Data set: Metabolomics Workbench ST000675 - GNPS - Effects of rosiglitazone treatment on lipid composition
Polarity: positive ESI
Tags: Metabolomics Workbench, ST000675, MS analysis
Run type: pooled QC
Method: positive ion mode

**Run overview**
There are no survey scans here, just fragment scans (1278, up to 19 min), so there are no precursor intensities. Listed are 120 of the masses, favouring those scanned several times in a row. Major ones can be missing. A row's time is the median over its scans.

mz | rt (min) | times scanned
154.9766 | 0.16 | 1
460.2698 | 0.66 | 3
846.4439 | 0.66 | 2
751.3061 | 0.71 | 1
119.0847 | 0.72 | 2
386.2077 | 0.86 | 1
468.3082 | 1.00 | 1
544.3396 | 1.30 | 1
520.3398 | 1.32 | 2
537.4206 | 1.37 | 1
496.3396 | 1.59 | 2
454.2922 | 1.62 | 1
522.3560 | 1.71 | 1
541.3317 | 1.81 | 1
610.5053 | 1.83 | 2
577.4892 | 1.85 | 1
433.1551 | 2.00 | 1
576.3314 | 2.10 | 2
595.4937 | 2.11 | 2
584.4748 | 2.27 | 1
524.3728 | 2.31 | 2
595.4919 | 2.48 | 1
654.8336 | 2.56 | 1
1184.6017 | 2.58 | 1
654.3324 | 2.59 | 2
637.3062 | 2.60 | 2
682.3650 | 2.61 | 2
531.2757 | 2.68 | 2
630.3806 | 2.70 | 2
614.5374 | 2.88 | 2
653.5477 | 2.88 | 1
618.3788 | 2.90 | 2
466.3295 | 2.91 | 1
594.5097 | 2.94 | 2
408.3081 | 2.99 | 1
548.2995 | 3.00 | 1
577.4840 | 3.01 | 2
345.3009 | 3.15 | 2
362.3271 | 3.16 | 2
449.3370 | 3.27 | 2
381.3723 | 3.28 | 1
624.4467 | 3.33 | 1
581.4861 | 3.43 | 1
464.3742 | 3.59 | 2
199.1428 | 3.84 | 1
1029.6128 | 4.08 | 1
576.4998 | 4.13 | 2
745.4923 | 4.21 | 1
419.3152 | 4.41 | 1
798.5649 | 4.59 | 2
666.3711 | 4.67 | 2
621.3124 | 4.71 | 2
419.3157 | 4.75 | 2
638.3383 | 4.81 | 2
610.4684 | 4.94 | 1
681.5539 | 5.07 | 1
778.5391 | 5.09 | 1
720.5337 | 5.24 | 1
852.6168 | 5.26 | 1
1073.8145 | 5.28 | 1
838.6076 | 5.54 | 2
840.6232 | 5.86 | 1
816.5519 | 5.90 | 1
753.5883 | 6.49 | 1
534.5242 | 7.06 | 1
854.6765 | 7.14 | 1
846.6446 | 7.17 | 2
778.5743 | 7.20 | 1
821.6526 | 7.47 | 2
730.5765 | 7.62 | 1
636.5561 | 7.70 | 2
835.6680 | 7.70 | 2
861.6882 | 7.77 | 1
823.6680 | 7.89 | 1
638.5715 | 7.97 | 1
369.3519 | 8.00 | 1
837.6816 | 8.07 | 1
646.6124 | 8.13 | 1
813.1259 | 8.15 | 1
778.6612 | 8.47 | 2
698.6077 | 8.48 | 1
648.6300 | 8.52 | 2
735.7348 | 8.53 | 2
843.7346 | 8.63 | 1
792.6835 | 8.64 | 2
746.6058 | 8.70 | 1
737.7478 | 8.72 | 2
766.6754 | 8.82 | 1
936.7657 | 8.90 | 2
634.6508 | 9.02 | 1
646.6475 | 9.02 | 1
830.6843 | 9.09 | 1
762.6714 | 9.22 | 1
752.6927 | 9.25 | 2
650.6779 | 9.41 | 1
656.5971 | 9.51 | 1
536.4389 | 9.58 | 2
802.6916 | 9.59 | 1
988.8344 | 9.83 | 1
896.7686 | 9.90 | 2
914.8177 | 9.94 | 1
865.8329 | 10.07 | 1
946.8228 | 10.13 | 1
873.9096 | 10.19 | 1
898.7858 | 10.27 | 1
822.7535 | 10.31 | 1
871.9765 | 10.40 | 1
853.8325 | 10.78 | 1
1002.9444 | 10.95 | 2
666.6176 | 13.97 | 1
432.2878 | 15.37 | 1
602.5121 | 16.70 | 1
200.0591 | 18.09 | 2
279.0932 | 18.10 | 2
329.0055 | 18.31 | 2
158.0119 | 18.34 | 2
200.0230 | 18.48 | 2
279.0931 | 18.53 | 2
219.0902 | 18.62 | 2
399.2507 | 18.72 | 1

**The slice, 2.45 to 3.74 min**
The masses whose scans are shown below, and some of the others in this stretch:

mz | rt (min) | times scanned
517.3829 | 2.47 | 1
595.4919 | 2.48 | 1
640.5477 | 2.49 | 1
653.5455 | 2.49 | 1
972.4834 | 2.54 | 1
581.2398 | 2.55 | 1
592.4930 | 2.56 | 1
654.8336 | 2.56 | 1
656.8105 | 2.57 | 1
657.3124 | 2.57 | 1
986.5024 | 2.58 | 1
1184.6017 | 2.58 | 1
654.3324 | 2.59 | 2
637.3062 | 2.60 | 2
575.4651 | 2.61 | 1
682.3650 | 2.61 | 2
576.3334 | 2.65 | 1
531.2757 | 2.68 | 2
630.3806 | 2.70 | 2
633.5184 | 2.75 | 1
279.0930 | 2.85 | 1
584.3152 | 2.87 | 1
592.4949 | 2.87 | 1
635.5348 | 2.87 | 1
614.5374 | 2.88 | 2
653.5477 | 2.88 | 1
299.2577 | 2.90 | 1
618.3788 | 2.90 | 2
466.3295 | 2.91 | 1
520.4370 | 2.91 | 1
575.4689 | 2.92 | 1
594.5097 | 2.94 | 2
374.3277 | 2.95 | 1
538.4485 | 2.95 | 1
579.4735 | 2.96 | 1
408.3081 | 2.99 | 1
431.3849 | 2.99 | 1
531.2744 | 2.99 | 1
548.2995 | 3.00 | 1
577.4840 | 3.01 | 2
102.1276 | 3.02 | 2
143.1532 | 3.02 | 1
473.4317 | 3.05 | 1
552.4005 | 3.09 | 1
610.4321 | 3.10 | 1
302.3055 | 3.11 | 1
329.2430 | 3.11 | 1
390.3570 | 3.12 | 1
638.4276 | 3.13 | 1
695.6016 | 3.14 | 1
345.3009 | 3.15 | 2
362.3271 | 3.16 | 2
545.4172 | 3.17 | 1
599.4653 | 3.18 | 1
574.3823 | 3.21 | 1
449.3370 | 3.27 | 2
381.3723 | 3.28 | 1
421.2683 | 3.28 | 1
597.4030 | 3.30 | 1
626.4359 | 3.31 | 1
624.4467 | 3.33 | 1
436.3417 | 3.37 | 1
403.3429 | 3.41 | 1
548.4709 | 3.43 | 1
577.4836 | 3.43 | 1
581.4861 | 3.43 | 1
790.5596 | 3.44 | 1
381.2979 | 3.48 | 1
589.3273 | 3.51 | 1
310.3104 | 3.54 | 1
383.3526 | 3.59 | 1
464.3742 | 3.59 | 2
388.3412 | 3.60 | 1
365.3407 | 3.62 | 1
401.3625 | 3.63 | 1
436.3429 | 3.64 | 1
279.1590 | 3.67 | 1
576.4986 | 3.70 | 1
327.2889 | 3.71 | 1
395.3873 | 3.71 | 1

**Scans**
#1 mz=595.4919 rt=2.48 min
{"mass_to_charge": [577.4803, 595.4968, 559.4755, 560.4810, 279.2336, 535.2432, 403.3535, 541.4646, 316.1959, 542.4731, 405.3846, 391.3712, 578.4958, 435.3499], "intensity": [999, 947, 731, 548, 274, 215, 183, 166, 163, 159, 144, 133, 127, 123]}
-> Precursor loses H2O to 577.4803. Tentative composition C36H67O6+. Confidence 0.80.

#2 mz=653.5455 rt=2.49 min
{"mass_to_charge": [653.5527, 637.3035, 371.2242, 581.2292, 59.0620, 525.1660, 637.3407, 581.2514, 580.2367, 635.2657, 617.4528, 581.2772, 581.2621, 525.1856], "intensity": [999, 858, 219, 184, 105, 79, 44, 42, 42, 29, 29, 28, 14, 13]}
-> Tentative composition C38H73N2O6+. This ion alone may not settle the call.

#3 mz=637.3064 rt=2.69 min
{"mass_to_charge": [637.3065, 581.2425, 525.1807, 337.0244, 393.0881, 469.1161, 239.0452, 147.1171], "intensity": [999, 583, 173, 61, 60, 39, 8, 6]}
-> Precursor loses C4H8 to 581.2425. Tentative composition C33H51O8P2+. This ion alone may not settle the call. Confidence 0.63.

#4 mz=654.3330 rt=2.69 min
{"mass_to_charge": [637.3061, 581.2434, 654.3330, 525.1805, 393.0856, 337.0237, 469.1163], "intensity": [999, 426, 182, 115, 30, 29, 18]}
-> Precursor loses NH3 to 637.3061. Tentative composition C33H54NO8P2+. Confidence 0.51.
Possible structures for C33H50O8P2 [M+NH4]+ (probability): CC(C)(C)c1ccc(OP2(=O)OCC3(CO2)COP(=O)(Oc2ccc(C(C)(C)C)cc2C(C)(C)C)OC3)c(C(C)(C)C)c1: 0.38; not listed: 0.62

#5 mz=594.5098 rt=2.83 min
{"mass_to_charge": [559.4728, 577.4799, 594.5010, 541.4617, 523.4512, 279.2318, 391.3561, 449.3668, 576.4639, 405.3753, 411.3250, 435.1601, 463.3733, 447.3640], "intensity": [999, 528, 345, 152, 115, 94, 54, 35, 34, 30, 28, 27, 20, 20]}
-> Likely formula C36H64O5 ([M+NH4]+, ion C36H68NO5+). Confidence 0.86.

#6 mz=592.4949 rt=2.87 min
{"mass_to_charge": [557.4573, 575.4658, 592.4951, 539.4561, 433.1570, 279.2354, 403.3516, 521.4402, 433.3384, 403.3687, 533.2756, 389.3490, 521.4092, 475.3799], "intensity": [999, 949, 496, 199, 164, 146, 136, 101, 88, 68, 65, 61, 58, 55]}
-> Precursor loses NH3 to 575.4658, H2O + NH3 to 557.4573. Likely formula C36H62O5 ([M+NH4]+, ion C36H66NO5+). Confidence 0.88.

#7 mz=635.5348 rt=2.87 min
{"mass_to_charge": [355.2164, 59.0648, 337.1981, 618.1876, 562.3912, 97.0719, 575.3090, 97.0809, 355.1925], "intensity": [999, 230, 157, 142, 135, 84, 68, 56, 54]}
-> Tentative composition C38H71N2O5+. This ion alone may not settle the call.

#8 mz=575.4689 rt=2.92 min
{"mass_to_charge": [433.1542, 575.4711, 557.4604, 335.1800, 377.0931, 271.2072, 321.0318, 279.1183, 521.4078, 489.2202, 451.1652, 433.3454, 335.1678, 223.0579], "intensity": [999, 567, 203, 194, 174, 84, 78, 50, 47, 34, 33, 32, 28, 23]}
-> Comes out with scan 6, and together they fit one molecule, C36H62O5, as [M+NH4]+ there and [M+H]+ here. That would make the ion C36H63O5+.

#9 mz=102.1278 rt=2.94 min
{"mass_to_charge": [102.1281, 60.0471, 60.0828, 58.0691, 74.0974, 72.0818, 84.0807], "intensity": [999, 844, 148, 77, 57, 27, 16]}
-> Tentative composition C6H16N+.

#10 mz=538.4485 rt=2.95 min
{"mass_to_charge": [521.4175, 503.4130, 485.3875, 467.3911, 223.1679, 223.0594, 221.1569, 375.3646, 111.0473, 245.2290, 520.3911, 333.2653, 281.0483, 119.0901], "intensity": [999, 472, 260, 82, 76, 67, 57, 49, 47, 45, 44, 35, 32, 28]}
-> Precursor loses H2O + NH3 to 503.4130. Tentative composition C32H60NO5+. Confidence 0.61.

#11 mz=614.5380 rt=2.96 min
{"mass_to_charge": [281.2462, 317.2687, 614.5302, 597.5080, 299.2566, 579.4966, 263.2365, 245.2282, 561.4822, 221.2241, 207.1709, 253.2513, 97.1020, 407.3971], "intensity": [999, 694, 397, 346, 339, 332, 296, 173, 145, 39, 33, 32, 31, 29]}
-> Likely formula C36H68O6 ([M+NH4]+, ion C36H72NO6+). Confidence 0.90.

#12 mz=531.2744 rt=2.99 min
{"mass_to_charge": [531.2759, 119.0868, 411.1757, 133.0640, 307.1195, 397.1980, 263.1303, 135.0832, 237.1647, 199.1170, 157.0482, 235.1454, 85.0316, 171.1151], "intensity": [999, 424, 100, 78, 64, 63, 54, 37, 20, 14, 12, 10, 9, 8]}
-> Tentative composition C33H39O6+. This ion alone may not settle the call. Confidence 0.88.

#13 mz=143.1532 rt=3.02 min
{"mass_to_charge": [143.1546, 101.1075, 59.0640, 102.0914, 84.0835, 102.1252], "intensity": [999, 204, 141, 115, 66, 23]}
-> Precursor loses C3H6 to 101.1075. Likely formula C8H18N2 ([M+H]+, ion C8H19N2+).

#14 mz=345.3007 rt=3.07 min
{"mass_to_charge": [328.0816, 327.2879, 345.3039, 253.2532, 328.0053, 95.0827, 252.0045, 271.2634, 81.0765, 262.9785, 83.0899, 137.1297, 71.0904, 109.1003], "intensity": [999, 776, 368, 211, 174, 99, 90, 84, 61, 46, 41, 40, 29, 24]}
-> Ion formula C20H41O4+; adduct and structure open. A better scan would help confirm this.

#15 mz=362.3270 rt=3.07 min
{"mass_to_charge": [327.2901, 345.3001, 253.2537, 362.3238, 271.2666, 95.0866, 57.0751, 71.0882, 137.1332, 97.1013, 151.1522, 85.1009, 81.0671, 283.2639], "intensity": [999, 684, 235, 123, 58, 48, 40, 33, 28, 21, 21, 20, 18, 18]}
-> Precursor loses NH3 to 345.3001, H2O + NH3 to 327.2901. Probably MG 17:0, C20H40O4, as [M+NH4]+. Confidence 0.83.

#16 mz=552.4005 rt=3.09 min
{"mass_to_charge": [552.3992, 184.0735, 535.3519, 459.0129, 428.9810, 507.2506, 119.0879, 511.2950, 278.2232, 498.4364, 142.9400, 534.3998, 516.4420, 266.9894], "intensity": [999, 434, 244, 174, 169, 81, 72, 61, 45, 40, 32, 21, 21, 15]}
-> Tentative composition C28H59NO7P+.

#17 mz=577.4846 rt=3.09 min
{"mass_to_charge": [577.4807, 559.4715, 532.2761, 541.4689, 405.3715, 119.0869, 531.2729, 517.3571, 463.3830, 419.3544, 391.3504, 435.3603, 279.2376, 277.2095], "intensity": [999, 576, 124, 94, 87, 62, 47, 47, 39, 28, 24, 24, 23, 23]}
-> This mass peaks at the same time as that of scan 5, and together they fit one molecule, C36H64O5, as [M+NH4]+ there and [M+H]+ here. That would make the ion C36H65O5+.

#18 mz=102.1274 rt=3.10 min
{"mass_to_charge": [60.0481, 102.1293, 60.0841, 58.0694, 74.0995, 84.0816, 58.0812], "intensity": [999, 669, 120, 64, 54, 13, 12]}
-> Tentative composition C6H16N+.

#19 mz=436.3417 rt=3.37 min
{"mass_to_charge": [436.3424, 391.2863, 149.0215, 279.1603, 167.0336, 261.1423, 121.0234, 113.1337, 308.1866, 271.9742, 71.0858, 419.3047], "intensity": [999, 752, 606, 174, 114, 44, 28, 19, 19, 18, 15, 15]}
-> Likely formula C26H42O4 ([M+NH4]+, ion C26H46NO4+). Confidence 0.94. Class: Benzene and substituted derivatives.

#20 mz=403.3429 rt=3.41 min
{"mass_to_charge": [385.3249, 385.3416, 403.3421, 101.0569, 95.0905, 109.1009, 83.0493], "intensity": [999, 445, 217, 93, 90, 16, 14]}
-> Ion formula C23H47O5+; adduct and structure open. A better scan would help confirm this. Some main peaks are unassigned, so the spectrum may be mixed.

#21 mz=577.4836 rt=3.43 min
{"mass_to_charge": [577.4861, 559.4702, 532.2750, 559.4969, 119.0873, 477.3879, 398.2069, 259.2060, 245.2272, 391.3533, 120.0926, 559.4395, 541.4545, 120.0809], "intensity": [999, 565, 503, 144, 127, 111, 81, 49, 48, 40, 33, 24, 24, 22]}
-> Tentative composition C36H65O5+. This ion alone may not settle the call.

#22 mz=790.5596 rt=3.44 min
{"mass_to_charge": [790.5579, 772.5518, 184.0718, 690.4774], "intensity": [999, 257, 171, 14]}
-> Precursor loses H2O to 772.5518. Tentative composition C42H81NO10P+. Confidence 0.88. Class: Glycerophospholipids. A better scan would help confirm this.

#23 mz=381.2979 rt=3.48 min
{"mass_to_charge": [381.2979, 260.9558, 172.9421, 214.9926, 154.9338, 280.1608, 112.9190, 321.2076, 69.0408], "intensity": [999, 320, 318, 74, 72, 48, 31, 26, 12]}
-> Tentative composition C21H42NaO4+. This ion alone may not settle the call.

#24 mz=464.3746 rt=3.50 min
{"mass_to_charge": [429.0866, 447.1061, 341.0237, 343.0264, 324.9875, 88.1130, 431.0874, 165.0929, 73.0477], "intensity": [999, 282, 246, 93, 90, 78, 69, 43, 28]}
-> Likely siloxane background ion. Confidence 0.95.

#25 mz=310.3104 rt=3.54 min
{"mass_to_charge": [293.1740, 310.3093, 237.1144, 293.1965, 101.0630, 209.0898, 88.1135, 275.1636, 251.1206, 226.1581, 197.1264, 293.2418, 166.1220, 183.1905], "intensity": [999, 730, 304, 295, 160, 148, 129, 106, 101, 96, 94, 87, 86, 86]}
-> Tentative composition C20H40NO+. A better scan would help confirm this.

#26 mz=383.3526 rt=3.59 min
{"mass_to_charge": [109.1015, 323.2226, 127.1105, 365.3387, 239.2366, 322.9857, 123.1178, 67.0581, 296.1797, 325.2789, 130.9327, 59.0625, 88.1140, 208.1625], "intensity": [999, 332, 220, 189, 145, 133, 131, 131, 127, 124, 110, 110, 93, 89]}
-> Fragments with one fitting formula: 123.1178 C9H15+, 109.1015 C8H13+. No confident formula. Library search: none.

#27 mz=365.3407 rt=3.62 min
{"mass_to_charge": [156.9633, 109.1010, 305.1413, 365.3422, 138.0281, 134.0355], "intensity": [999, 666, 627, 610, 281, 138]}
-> Tentative composition C24H45O2+. A better scan would help confirm this.

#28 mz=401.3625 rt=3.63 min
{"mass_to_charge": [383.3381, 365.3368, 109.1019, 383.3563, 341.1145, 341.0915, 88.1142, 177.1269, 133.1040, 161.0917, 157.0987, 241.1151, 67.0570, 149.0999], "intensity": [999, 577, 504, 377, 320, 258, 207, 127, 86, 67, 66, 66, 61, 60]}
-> Tentative composition C24H49O4+. This ion alone may not settle the call.

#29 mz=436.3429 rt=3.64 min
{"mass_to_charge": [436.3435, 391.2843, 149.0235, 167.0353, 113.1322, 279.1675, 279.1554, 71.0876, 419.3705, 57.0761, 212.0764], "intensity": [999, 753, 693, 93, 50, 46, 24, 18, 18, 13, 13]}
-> Likely formula C26H42O4 ([M+NH4]+, ion C26H46NO4+). Confidence 0.94. Class: Benzene and substituted derivatives.

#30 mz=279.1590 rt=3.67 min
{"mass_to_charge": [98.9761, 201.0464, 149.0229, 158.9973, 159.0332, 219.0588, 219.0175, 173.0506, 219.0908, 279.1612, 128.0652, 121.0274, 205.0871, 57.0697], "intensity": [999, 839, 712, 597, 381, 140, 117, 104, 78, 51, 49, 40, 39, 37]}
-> Tentative composition C16H23O4+. Possibly formed in the source. Some main peaks are unassigned, so the spectrum may be mixed.

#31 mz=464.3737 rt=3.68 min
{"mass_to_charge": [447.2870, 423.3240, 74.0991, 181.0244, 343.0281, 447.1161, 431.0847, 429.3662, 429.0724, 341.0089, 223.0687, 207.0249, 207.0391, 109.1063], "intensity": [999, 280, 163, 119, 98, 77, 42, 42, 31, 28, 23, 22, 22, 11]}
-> Likely siloxane background ion. A better scan would help confirm this. Confidence 0.93.

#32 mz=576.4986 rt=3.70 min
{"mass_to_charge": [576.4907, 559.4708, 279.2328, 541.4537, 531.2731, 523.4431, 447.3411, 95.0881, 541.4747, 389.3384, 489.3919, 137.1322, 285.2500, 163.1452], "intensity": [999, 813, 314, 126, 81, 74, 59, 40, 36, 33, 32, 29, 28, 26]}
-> Precursor loses NH3 to 559.4708. Ranked ion formulas (unconfirmed): C36H66NO4+, score 0.87. Top candidate: [M+NH4]+ of C36H62O4. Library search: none.

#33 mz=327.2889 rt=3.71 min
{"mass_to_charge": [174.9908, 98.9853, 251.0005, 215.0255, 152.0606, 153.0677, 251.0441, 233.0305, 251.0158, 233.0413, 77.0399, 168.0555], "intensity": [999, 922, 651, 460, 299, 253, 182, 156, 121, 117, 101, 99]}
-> Tentative composition C20H39O3+. This spectrum alone may not be enough to confirm it.

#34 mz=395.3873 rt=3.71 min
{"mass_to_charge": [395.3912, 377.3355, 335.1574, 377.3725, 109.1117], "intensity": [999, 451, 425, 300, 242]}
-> Tentative composition C24H52NaO2+.

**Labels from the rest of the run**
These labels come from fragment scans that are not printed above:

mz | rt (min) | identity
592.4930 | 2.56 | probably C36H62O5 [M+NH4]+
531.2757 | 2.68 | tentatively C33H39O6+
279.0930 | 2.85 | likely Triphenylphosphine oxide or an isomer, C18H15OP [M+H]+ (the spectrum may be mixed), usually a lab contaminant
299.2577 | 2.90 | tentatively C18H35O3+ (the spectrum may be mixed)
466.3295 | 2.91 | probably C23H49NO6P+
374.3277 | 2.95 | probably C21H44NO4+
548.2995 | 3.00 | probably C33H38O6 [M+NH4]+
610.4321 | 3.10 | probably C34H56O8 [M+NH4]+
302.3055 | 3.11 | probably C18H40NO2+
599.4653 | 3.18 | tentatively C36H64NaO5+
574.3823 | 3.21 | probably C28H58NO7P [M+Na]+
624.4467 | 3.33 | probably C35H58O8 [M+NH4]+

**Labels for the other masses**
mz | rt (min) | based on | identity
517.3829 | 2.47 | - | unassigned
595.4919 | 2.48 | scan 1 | tentatively C36H67O6+
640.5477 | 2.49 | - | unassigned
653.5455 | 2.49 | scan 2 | tentatively C38H73N2O6+
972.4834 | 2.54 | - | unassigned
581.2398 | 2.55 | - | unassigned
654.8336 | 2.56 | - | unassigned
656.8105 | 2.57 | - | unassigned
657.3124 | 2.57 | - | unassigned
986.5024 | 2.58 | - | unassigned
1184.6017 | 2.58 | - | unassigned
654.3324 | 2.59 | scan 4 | tentatively C33H54NO8P2+
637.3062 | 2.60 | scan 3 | tentatively C33H51O8P2+
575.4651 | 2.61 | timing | probably [M+H]+ of the molecule that gives 592.4930 (C36H62O5)
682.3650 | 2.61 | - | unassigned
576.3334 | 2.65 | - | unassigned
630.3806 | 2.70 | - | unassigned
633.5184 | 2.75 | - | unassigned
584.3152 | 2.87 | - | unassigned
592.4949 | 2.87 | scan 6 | probably C36H62O5 [M+NH4]+
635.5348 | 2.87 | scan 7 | tentatively C38H71N2O5+
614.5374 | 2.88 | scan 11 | probably C36H68O6 [M+NH4]+
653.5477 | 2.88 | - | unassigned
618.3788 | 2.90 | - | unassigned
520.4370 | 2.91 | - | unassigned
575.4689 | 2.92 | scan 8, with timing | probably [M+H]+ of the molecule that gives 592.4949 (C36H62O5)
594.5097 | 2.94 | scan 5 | probably C36H64O5 [M+NH4]+
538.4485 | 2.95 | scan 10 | tentatively C32H60NO5+
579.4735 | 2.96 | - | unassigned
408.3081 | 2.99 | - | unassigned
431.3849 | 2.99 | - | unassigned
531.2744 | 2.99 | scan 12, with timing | probably [M+H]+ of the molecule that gives 548.2995 (C33H38O6)
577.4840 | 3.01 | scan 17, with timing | probably [M+H]+ of the molecule that gives 594.5097 (C36H64O5)
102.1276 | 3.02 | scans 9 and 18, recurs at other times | tentatively C6H16N+ (perhaps background, or a peak's tail)
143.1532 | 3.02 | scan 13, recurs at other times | probably C8H18N2 [M+H]+ (perhaps background, or a peak's tail)
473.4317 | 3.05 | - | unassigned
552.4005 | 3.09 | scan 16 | tentatively C28H59NO7P+
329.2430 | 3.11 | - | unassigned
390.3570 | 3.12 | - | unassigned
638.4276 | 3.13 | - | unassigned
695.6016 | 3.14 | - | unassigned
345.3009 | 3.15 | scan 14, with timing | probably [M+H]+ of the molecule that gives 362.3271 (likely MG 17:0)
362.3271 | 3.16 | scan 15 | likely MG 17:0, C20H40O4 [M+NH4]+
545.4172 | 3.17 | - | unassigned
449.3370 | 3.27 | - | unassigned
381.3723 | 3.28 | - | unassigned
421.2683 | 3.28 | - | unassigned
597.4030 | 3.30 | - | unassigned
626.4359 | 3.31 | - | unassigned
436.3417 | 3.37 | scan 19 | probably C26H42O4 [M+NH4]+
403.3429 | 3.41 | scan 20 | probably C23H47O5+ (the spectrum may be mixed)
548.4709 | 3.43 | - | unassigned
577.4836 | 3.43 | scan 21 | tentatively C36H65O5+
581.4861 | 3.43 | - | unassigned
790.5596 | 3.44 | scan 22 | tentatively C42H81NO10P+
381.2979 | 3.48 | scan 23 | tentatively C21H42NaO4+
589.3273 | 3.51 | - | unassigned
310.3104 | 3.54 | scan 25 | tentatively C20H40NO+
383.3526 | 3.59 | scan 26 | unassigned
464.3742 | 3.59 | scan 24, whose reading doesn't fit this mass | unassigned
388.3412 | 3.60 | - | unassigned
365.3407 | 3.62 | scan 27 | tentatively C24H45O2+
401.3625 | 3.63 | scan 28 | tentatively C24H49O4+
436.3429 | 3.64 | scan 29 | probably C26H42O4 [M+NH4]+
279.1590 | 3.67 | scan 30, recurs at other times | tentatively C16H23O4+ (the spectrum may be mixed) (perhaps background, or a peak's tail)
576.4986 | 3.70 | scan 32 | unassigned
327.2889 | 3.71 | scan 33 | tentatively C20H39O3+
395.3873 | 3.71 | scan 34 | tentatively C24H52NaO2+

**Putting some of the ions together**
- At 2.56 min, 2 masses probably come from one molecule, C36H62O5: 592.4930 [M+NH4]+ and 575.4651 [M+H]+.
- At 2.87 min, 2 masses probably come from one molecule, C36H62O5: 592.4949 [M+NH4]+ and 575.4689 [M+H]+.
- At 2.94 min, 2 masses probably come from one molecule, C36H64O5: 594.5097 [M+NH4]+ and 577.4840 [M+H]+.
- At 3.00 min, 2 masses probably come from one molecule, C33H38O6: 548.2995 [M+NH4]+ and 531.2744 [M+H]+.
- At 3.16 min, 2 masses probably come from one molecule, likely MG 17:0 (C20H40O4): 362.3271 [M+NH4]+ and 345.3009 [M+H]+.